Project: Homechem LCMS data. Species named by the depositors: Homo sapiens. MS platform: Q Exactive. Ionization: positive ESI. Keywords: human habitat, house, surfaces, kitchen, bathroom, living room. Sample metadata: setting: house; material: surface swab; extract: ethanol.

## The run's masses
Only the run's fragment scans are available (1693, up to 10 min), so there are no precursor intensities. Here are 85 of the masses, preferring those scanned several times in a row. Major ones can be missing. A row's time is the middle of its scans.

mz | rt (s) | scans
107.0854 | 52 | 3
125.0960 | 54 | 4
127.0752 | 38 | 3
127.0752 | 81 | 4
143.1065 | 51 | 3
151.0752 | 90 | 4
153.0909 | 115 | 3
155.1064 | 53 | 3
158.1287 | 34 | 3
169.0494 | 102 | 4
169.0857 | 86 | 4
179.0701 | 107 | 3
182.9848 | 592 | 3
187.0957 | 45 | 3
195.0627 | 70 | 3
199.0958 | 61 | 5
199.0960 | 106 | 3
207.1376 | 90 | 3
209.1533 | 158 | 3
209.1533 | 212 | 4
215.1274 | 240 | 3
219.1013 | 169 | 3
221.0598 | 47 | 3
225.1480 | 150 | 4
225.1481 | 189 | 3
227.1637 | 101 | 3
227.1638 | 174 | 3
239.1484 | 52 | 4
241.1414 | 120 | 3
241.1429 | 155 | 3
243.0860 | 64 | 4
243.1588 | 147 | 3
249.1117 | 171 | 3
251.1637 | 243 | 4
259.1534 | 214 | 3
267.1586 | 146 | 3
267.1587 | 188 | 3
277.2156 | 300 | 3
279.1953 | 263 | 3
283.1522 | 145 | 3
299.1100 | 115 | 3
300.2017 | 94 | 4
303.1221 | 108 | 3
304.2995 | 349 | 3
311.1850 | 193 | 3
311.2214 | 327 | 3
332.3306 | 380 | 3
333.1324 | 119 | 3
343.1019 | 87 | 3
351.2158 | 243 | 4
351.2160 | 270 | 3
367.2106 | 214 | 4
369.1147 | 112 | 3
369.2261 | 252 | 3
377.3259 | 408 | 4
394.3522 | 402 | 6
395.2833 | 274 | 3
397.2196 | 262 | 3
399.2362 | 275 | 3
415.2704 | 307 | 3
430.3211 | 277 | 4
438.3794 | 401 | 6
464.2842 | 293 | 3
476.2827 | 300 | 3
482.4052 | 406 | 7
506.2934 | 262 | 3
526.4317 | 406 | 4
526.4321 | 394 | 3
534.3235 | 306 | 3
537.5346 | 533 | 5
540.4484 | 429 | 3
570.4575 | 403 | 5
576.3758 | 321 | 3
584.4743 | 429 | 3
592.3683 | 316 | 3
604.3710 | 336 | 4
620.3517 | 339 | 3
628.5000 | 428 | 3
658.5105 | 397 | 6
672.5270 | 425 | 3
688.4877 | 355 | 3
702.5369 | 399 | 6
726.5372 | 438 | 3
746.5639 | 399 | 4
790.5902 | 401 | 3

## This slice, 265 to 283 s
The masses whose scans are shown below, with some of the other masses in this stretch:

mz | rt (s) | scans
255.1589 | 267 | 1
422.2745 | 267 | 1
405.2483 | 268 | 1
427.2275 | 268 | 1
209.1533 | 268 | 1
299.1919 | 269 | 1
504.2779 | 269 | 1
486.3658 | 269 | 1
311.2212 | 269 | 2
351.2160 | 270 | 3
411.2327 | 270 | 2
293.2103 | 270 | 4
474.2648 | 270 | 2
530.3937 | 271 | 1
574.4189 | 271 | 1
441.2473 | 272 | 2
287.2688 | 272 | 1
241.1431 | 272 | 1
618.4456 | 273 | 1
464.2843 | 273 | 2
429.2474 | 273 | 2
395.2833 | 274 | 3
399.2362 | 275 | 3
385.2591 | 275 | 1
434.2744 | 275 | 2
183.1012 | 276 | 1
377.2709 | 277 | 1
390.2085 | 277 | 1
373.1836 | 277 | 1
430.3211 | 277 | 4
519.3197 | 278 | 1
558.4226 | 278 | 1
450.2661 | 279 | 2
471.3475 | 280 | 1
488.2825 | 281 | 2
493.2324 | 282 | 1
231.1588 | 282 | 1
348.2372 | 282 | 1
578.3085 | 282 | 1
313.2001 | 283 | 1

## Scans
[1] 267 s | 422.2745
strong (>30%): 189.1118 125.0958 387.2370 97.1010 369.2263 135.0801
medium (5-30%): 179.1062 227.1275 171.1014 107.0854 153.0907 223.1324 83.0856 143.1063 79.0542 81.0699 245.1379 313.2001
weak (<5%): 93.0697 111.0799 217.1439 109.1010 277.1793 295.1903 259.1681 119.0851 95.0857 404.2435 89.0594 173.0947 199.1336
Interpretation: Tentative composition C20H40NO8+.
Assigned peaks:
  387.2370: C20H35O7+ (H2O + NH3 lost)
  369.2263: C20H33O6+ (2 H2O + NH3 lost)
  313.2001: C17H29O5+
  245.1379: C12H21O5+
  227.1275: C12H19O4+
  223.1324: C13H19O3+
  217.1439: C11H21O4+
  189.1118: C9H17O4+
  179.1062: C11H15O2+
  171.1014: C9H15O3+
  153.0907: C9H13O2+
  143.1063: C8H15O2+
  111.0799: C7H11O+
  107.0854: C8H11+
  97.1010: C7H13+
  93.0697: C7H9+
  83.0856: C6H11+
  81.0699: C6H9+
  79.0542: C6H7+

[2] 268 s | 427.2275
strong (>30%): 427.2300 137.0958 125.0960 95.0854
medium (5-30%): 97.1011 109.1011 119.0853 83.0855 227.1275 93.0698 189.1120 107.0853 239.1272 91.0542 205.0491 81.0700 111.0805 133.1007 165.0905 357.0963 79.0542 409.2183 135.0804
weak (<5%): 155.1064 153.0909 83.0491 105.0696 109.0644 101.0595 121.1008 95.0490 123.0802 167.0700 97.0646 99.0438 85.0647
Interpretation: Tentative composition C20H36NaO8+. This ion alone may not settle the call. Confidence 0.59.
Assigned peaks:
  427.2300: precursor
  409.2183: C20H34NaO7+ (H2O lost)
  239.1272: C13H19O4+
  227.1275: C12H19O4+
  205.0491: C11H9O4+
  189.1120: C9H17O4+
  167.0700: C9H11O3+
  165.0905: C10H13O2+
  155.1064: C9H15O2+
  153.0909: C9H13O2+
  137.0958: C9H13O+
  133.1007: C10H13+
  123.0802: C8H11O+
  121.1008: C9H13+
  119.0853: C9H11+
  111.0805: C7H11O+
  109.1011: C8H13+
  109.0644: C7H9O+
  107.0853: C8H11+
  105.0696: C8H9+
  101.0595: C5H9O2+
  99.0438: C5H7O2+
  97.1011: C7H13+
  97.0646: C6H9O+
  95.0854: C7H11+
  95.0490: C6H7O+
  93.0698: C7H9+
  91.0542: C7H7+
  85.0647: C5H9O+
  83.0855: C6H11+
  83.0491: C5H7O+
  81.0700: C6H9+
  79.0542: C6H7+

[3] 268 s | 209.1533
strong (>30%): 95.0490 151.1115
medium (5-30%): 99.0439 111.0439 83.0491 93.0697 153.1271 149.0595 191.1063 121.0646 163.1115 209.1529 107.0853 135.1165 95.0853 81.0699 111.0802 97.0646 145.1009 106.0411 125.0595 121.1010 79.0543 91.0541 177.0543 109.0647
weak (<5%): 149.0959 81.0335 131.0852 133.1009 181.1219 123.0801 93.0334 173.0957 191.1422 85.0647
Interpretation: The ion is C13H21O2+. Confidence 1.00.
Assigned peaks:
  209.1529: precursor
  163.1115: C11H15O+ (C2H6O lost)
  153.1271: C10H17O+ (C3H4O lost)
  151.1115: C10H15O+ (C3H6O lost)
  149.0959: C10H13O+ (C3H8O lost)
  145.1009: C11H13+
  135.1165: C10H15+ (C3H6O2 lost)
  133.1009: C10H13+ (C3H8O2 lost)
  131.0852: C10H11+
  125.0595: C7H9O2+ (C6H12 lost)
  121.1010: C9H13+ (C4H8O2 lost)
  121.0646: C8H9O+ (C5H12O lost)
  111.0802: C7H11O+ (C6H10O lost)
  111.0439: C6H7O2+ (C7H14 lost)
  109.0647: C7H9O+
  107.0853: C8H11+
  99.0439: C5H7O2+
  97.0646: C6H9O+
  95.0853: C7H11+
  95.0490: C6H7O+
  93.0697: C7H9+
  91.0541: C7H7+
  83.0491: C5H7O+
  81.0699: C6H9+
  81.0335: C5H5O+
  79.0543: C6H7+

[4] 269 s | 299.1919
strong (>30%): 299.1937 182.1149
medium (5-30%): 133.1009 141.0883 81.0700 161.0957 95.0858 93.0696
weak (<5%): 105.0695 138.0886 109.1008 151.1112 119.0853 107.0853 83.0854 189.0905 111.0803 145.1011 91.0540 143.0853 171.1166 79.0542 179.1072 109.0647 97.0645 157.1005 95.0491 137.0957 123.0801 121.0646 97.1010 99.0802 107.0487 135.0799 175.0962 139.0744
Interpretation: By mass alone: 95.0858 C7H11+, 93.0696 C7H9+, 83.0854 C6H11+, 81.0700 C6H9+.

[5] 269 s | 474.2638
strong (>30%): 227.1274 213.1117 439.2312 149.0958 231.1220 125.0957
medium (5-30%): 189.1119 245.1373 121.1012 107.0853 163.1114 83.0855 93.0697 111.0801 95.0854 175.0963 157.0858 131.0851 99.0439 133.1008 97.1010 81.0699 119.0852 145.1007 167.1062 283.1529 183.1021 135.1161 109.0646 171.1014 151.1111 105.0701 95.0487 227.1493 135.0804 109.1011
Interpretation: By mass alone: 171.1014 C9H15O3+, 163.1114 C11H15O+, 157.0858 C8H13O3+, 151.1111 C10H15O+, 149.0958 C10H13O+, 145.1007 C11H13+, 135.1161 C10H15+, 133.1008 C10H13+, 131.0851 C10H11+, 121.1012 C9H13+, 119.0852 C9H11+, 111.0801 C7H11O+, 109.1011 C8H13+, 109.0646 C7H9O+, 107.0853 C8H11+, 105.0701 C8H9+, 99.0439 C5H7O2+, 97.1010 C7H13+, 95.0854 C7H11+, 95.0487 C6H7O+, 93.0697 C7H9+, 83.0855 C6H11+, 81.0699 C6H9+.

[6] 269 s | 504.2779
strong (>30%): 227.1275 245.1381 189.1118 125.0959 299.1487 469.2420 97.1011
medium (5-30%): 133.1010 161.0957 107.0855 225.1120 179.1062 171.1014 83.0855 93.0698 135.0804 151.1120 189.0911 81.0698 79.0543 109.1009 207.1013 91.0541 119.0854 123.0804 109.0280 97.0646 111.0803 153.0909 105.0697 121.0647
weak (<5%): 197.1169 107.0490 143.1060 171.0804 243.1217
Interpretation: Mass differences fit H2O + NH3 to 469.2420. By mass alone: 171.1014 C9H15O3+, 153.0909 C9H13O2+, 151.1120 C10H15O+, 133.1010 C10H13+, 123.0804 C8H11O+, 121.0647 C8H9O+, 119.0854 C9H11+, 111.0803 C7H11O+, 109.1009 C8H13+, 109.0280 C6H5O2+, 107.0855 C8H11+, 105.0697 C8H9+, 97.1011 C7H13+, 97.0646 C6H9O+, 93.0698 C7H9+, 91.0541 C7H7+, 83.0855 C6H11+, 81.0698 C6H9+, 79.0543 C6H7+. Ranked ion formulas (unconfirmed): C24H42NO10+, score 0.25.

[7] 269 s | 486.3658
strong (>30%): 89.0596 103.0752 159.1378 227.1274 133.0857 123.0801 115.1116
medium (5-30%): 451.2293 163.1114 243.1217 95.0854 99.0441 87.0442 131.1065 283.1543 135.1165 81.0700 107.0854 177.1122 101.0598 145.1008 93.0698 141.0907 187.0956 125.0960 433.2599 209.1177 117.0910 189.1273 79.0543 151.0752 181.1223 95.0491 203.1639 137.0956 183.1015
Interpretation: By mass alone: 163.1114 C11H15O+, 159.1378 C9H19O2+, 151.0752 C9H11O2+, 145.1008 C11H13+, 141.0907 C8H13O2+, 137.0956 C9H13O+, 135.1165 C10H15+, 133.0857 C6H13O3+, 131.1065 C7H15O2+, 123.0801 C8H11O+, 117.0910 C6H13O2+, 115.1116 C7H15O+, 107.0854 C8H11+, 103.0752 C5H11O2+, 101.0598 C5H9O2+, 99.0441 C5H7O2+, 95.0854 C7H11+, 95.0491 C6H7O+, 93.0698 C7H9+, 89.0596 C4H9O2+, 87.0442 C4H7O2+, 81.0700 C6H9+, 79.0543 C6H7+. Often a marker: 133.0857 (polyethylene glycol unit), 89.0596 (polyethylene glycol unit); isomers are possible.

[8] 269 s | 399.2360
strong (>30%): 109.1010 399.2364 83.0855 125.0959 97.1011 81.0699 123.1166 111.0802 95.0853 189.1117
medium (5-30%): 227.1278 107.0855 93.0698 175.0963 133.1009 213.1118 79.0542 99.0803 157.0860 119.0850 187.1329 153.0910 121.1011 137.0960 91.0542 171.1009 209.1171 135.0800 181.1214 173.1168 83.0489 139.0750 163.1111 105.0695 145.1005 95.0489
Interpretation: Tentative composition C21H35O7+. This ion alone may not settle the call. Confidence 0.87.
Assigned peaks:
  399.2364: precursor
  227.1278: C12H19O4+
  213.1118: C11H17O4+
  209.1171: C12H17O3+
  189.1117: C9H17O4+
  187.1329: C10H19O3+
  181.1214: C11H17O2+
  175.0963: C8H15O4+
  173.1168: C9H17O3+
  171.1009: C9H15O3+
  163.1111: C11H15O+
  157.0860: C8H13O3+
  153.0910: C9H13O2+
  145.1005: C11H13+
  139.0750: C8H11O2+
  137.0960: C9H13O+
  133.1009: C10H13+
  123.1166: C9H15+
  121.1011: C9H13+
  119.0850: C9H11+
  111.0802: C7H11O+
  109.1010: C8H13+
  107.0855: C8H11+
  105.0695: C8H9+
  99.0803: C6H11O+
  97.1011: C7H13+
  95.0853: C7H11+
  95.0489: C6H7O+
  93.0698: C7H9+
  91.0542: C7H7+
  83.0855: C6H11+
  83.0489: C5H7O+
  81.0699: C6H9+
  79.0542: C6H7+

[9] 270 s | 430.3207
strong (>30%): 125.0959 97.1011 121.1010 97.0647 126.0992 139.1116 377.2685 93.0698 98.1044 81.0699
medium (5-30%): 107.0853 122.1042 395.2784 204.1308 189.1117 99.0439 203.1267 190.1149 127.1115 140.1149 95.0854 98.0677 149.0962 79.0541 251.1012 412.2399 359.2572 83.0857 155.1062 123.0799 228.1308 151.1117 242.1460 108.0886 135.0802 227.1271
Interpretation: By mass alone: 155.1062 C9H15O2+, 151.1117 C10H15O+, 149.0962 C10H13O+, 139.1116 C9H15O+, 127.1115 C8H15O+, 123.0799 C8H11O+, 121.1010 C9H13+, 107.0853 C8H11+, 99.0439 C5H7O2+, 97.1011 C7H13+, 97.0647 C6H9O+, 95.0854 C7H11+, 93.0698 C7H9+, 83.0857 C6H11+, 81.0699 C6H9+, 79.0541 C6H7+.

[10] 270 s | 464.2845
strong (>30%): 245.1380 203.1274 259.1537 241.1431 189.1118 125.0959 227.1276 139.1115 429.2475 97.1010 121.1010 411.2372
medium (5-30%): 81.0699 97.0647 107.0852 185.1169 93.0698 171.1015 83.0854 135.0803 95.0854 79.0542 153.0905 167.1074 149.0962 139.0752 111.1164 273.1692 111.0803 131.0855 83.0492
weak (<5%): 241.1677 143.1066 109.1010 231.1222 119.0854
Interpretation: Tentative composition C22H42NO9+.
Assigned peaks:
  429.2475: C22H37O8+ (H2O + NH3 lost)
  411.2372: C22H35O7+ (2 H2O + NH3 lost)
  273.1692: C14H25O5+
  259.1537: C13H23O5+
  245.1380: C12H21O5+
  241.1431: C13H21O4+
  227.1276: C12H19O4+
  203.1274: C10H19O4+
  189.1118: C9H17O4+
  185.1169: C10H17O3+
  171.1015: C9H15O3+
  167.1074: C10H15O2+
  153.0905: C9H13O2+
  149.0962: C10H13O+
  143.1066: C8H15O2+
  139.1115: C9H15O+
  139.0752: C8H11O2+
  131.0855: C10H11+
  121.1010: C9H13+
  111.1164: C8H15+
  111.0803: C7H11O+
  109.1010: C8H13+
  107.0852: C8H11+
  97.1010: C7H13+
  97.0647: C6H9O+
  95.0854: C7H11+
  93.0698: C7H9+
  83.0854: C6H11+
  83.0492: C5H7O+
  81.0699: C6H9+
  79.0542: C6H7+

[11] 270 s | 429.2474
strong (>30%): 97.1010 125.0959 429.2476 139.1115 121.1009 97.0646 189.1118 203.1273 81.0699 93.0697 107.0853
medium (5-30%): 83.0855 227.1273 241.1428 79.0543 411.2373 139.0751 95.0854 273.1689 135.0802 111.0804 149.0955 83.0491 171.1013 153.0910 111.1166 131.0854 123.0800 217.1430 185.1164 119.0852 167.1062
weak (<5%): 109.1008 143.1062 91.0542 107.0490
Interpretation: The ion is C22H37O8+. Confidence 0.98.
Assigned peaks:
  429.2476: precursor
  411.2373: C22H35O7+ (H2O lost)
  273.1689: C14H25O5+
  241.1428: C13H21O4+
  227.1273: C12H19O4+
  217.1430: C11H21O4+
  203.1273: C10H19O4+
  189.1118: C9H17O4+
  185.1164: C10H17O3+
  171.1013: C9H15O3+
  167.1062: C10H15O2+
  153.0910: C9H13O2+
  149.0955: C10H13O+
  143.1062: C8H15O2+
  139.1115: C9H15O+
  139.0751: C8H11O2+
  131.0854: C10H11+
  123.0800: C8H11O+
  121.1009: C9H13+
  119.0852: C9H11+
  111.1166: C8H15+
  111.0804: C7H11O+
  109.1008: C8H13+
  107.0853: C8H11+
  107.0490: C7H7O+
  97.1010: C7H13+
  97.0646: C6H9O+
  95.0854: C7H11+
  93.0697: C7H9+
  91.0542: C7H7+
  83.0855: C6H11+
  83.0491: C5H7O+
  81.0699: C6H9+
  79.0543: C6H7+

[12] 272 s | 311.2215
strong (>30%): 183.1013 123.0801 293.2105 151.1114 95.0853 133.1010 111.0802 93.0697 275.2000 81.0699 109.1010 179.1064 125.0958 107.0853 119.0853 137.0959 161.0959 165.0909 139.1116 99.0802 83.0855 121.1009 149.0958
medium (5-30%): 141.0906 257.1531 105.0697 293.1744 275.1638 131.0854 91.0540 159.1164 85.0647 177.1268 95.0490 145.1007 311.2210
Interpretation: The ion is C18H31O4+. Confidence 1.00.
Assigned peaks:
  311.2210: precursor
  293.2105: C18H29O3+ (H2O lost)
  275.2000: C18H27O2+ (2 H2O lost)
  183.1013: C10H15O3+
  179.1064: C11H15O2+
  177.1268: C12H17O+
  165.0909: C10H13O2+
  161.0959: C11H13O+
  159.1164: C12H15+
  151.1114: C10H15O+
  149.0958: C10H13O+
  145.1007: C11H13+
  141.0906: C8H13O2+
  139.1116: C9H15O+
  137.0959: C9H13O+
  133.1010: C10H13+
  131.0854: C10H11+
  123.0801: C8H11O+
  121.1009: C9H13+
  119.0853: C9H11+
  111.0802: C7H11O+
  109.1010: C8H13+
  107.0853: C8H11+
  105.0697: C8H9+
  99.0802: C6H11O+
  95.0853: C7H11+
  95.0490: C6H7O+
  93.0697: C7H9+
  91.0540: C7H7+
  85.0647: C5H9O+
  83.0855: C6H11+
  81.0699: C6H9+

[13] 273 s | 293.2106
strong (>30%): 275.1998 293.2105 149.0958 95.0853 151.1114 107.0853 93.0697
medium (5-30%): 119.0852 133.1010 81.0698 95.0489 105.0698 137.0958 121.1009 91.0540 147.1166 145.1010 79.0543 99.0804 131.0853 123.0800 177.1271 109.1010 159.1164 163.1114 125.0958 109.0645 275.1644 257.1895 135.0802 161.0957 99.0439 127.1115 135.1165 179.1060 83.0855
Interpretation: The ion is C18H29O3+. Confidence 1.00. Likely class: Fatty Acyls.
Assigned peaks:
  293.2105: precursor
  275.1998: C18H27O2+ (H2O lost)
  257.1895: C18H25O+ (2 H2O lost)
  179.1060: C11H15O2+
  177.1271: C12H17O+
  163.1114: C11H15O+
  161.0957: C11H13O+
  159.1164: C12H15+
  151.1114: C10H15O+
  149.0958: C10H13O+
  147.1166: C11H15+
  145.1010: C11H13+
  137.0958: C9H13O+
  135.1165: C10H15+
  133.1010: C10H13+
  131.0853: C10H11+
  127.1115: C8H15O+
  123.0800: C8H11O+
  121.1009: C9H13+
  119.0852: C9H11+
  109.1010: C8H13+
  109.0645: C7H9O+
  107.0853: C8H11+
  105.0698: C8H9+
  99.0804: C6H11O+
  99.0439: C5H7O2+
  95.0853: C7H11+
  95.0489: C6H7O+
  93.0697: C7H9+
  91.0540: C7H7+
  83.0855: C6H11+
  81.0698: C6H9+
  79.0543: C6H7+

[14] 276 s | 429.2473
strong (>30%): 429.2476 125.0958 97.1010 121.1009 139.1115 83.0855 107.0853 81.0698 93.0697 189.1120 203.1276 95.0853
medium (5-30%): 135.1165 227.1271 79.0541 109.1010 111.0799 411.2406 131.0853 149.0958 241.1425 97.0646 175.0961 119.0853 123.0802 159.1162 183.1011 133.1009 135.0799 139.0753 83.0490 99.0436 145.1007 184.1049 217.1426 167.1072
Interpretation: The ion is C22H37O8+. May be an in-source fragment. Confidence 0.98.
Assigned peaks:
  429.2476: precursor
  241.1425: C13H21O4+
  227.1271: C12H19O4+
  217.1426: C11H21O4+
  203.1276: C10H19O4+
  189.1120: C9H17O4+
  183.1011: C10H15O3+
  175.0961: C8H15O4+
  167.1072: C10H15O2+
  159.1162: C12H15+
  149.0958: C10H13O+
  145.1007: C11H13+
  139.1115: C9H15O+
  139.0753: C8H11O2+
  135.1165: C10H15+
  133.1009: C10H13+
  131.0853: C10H11+
  123.0802: C8H11O+
  121.1009: C9H13+
  119.0853: C9H11+
  111.0799: C7H11O+
  109.1010: C8H13+
  107.0853: C8H11+
  99.0436: C5H7O2+
  97.1010: C7H13+
  97.0646: C6H9O+
  95.0853: C7H11+
  93.0697: C7H9+
  83.0855: C6H11+
  83.0490: C5H7O+
  81.0698: C6H9+
  79.0541: C6H7+

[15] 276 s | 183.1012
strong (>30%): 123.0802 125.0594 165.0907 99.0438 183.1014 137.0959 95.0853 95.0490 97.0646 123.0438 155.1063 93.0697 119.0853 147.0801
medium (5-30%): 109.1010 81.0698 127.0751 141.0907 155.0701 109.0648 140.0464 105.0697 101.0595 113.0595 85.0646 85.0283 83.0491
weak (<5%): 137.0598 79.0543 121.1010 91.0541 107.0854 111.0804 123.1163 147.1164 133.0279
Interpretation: The ion is C10H15O3+. Confidence 1.00.
Assigned peaks:
  183.1014: precursor
  165.0907: C10H13O2+ (H2O lost)
  155.1063: C9H15O2+ (CO lost)
  155.0701: C8H11O3+ (C2H4 lost)
  147.0801: C10H11O+ (2 H2O lost)
  141.0907: C8H13O2+ (C2H2O lost)
  140.0464: C7H8O3+•
  137.0959: C9H13O+ (CH2O2 lost)
  137.0598: C8H9O2+ (C2H6O lost)
  127.0751: C7H11O2+ (C3H4O lost)
  125.0594: C7H9O2+ (C3H6O lost)
  123.0802: C8H11O+ (C2H4O2 lost)
  123.0438: C7H7O2+ (C3H8O lost)
  121.1010: C9H13+ (CH2O3 lost)
  119.0853: C9H11+ (CH2O2 + H2O lost)
  113.0595: C6H9O2+ (C4H6O lost)
  109.1010: C8H13+ (C2H2O3 lost)
  109.0648: C7H9O+ (C3H6O2 lost)
  105.0697: C8H9+ (C2H6O3 lost)
  101.0595: C5H9O2+ (C5H6O lost)
  99.0438: C5H7O2+ (C5H8O lost)
  97.0646: C6H9O+ (C4H6O2 lost)
  95.0853: C7H11+ (C3H4O3 lost)
  95.0490: C6H7O+ (C4H8O2 lost)
  93.0697: C7H9+ (C3H6O3 lost)
  85.0646: C5H9O+ (C5H6O2 lost)
  85.0283: C4H5O2+ (C6H10O lost)
  83.0491: C5H7O+
  81.0698: C6H9+
  79.0543: C6H7+

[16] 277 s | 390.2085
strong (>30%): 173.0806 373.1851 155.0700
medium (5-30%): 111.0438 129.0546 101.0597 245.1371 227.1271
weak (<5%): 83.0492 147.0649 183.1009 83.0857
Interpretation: By mass alone: 173.0806 C8H13O4+, 155.0700 C8H11O3+, 129.0546 C6H9O3+, 111.0438 C6H7O2+, 101.0597 C5H9O2+.

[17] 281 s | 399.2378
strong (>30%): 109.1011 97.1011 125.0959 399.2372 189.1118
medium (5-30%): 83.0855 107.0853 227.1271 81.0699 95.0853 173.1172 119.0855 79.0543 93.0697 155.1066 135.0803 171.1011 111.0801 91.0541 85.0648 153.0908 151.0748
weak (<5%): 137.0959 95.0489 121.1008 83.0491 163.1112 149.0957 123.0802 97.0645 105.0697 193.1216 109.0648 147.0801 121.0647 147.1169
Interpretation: The ion is C21H35O7+. Confidence 0.94.
Assigned peaks:
  399.2372: precursor
  227.1271: C12H19O4+
  189.1118: C9H17O4+
  173.1172: C9H17O3+
  171.1011: C9H15O3+
  155.1066: C9H15O2+
  153.0908: C9H13O2+
  151.0748: C9H11O2+
  137.0959: C9H13O+
  121.1008: C9H13+
  119.0855: C9H11+
  111.0801: C7H11O+
  109.1011: C8H13+
  107.0853: C8H11+
  97.1011: C7H13+
  95.0853: C7H11+
  95.0489: C6H7O+
  93.0697: C7H9+
  91.0541: C7H7+
  85.0648: C5H9O+
  83.0855: C6H11+
  81.0699: C6H9+
  79.0543: C6H7+

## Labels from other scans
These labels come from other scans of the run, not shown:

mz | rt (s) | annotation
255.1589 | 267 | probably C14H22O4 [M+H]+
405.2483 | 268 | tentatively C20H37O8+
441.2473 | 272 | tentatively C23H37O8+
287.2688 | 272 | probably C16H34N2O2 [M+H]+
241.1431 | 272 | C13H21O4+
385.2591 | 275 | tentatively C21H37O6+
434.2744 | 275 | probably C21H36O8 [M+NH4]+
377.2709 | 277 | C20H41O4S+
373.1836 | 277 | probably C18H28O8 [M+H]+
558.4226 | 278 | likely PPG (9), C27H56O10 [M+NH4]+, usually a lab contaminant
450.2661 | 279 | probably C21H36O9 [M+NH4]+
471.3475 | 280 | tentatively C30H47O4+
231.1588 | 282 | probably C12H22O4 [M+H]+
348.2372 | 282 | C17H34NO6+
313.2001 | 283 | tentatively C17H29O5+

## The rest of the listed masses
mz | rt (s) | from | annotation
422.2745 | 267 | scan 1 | tentatively C20H40NO8+
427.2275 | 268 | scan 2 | tentatively C20H36NaO8+
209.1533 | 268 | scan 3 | C13H21O2+
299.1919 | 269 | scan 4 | unknown
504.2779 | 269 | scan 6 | unknown
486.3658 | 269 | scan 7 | unknown
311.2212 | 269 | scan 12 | C18H31O4+
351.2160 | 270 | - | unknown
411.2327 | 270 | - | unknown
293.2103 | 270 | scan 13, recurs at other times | C18H29O3+ (perhaps background, or a peak's tail)
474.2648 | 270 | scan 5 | unknown
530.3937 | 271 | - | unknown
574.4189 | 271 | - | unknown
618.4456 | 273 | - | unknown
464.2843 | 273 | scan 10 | tentatively C22H42NO9+
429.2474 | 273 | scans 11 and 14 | C22H37O8+
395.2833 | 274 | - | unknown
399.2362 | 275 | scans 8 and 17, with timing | probably [M+H-H2O]+ of the molecule that gives 434.2744 (C21H36O8)
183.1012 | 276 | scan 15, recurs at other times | C10H15O3+ (perhaps background, or a peak's tail)
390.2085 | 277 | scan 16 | unknown
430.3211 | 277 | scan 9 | unknown
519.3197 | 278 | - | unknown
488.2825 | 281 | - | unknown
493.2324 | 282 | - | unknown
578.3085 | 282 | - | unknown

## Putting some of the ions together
- At 275 s, 2 masses probably come from one molecule, C21H36O8: 434.2744 [M+NH4]+ and 399.2362 [M+H-H2O]+.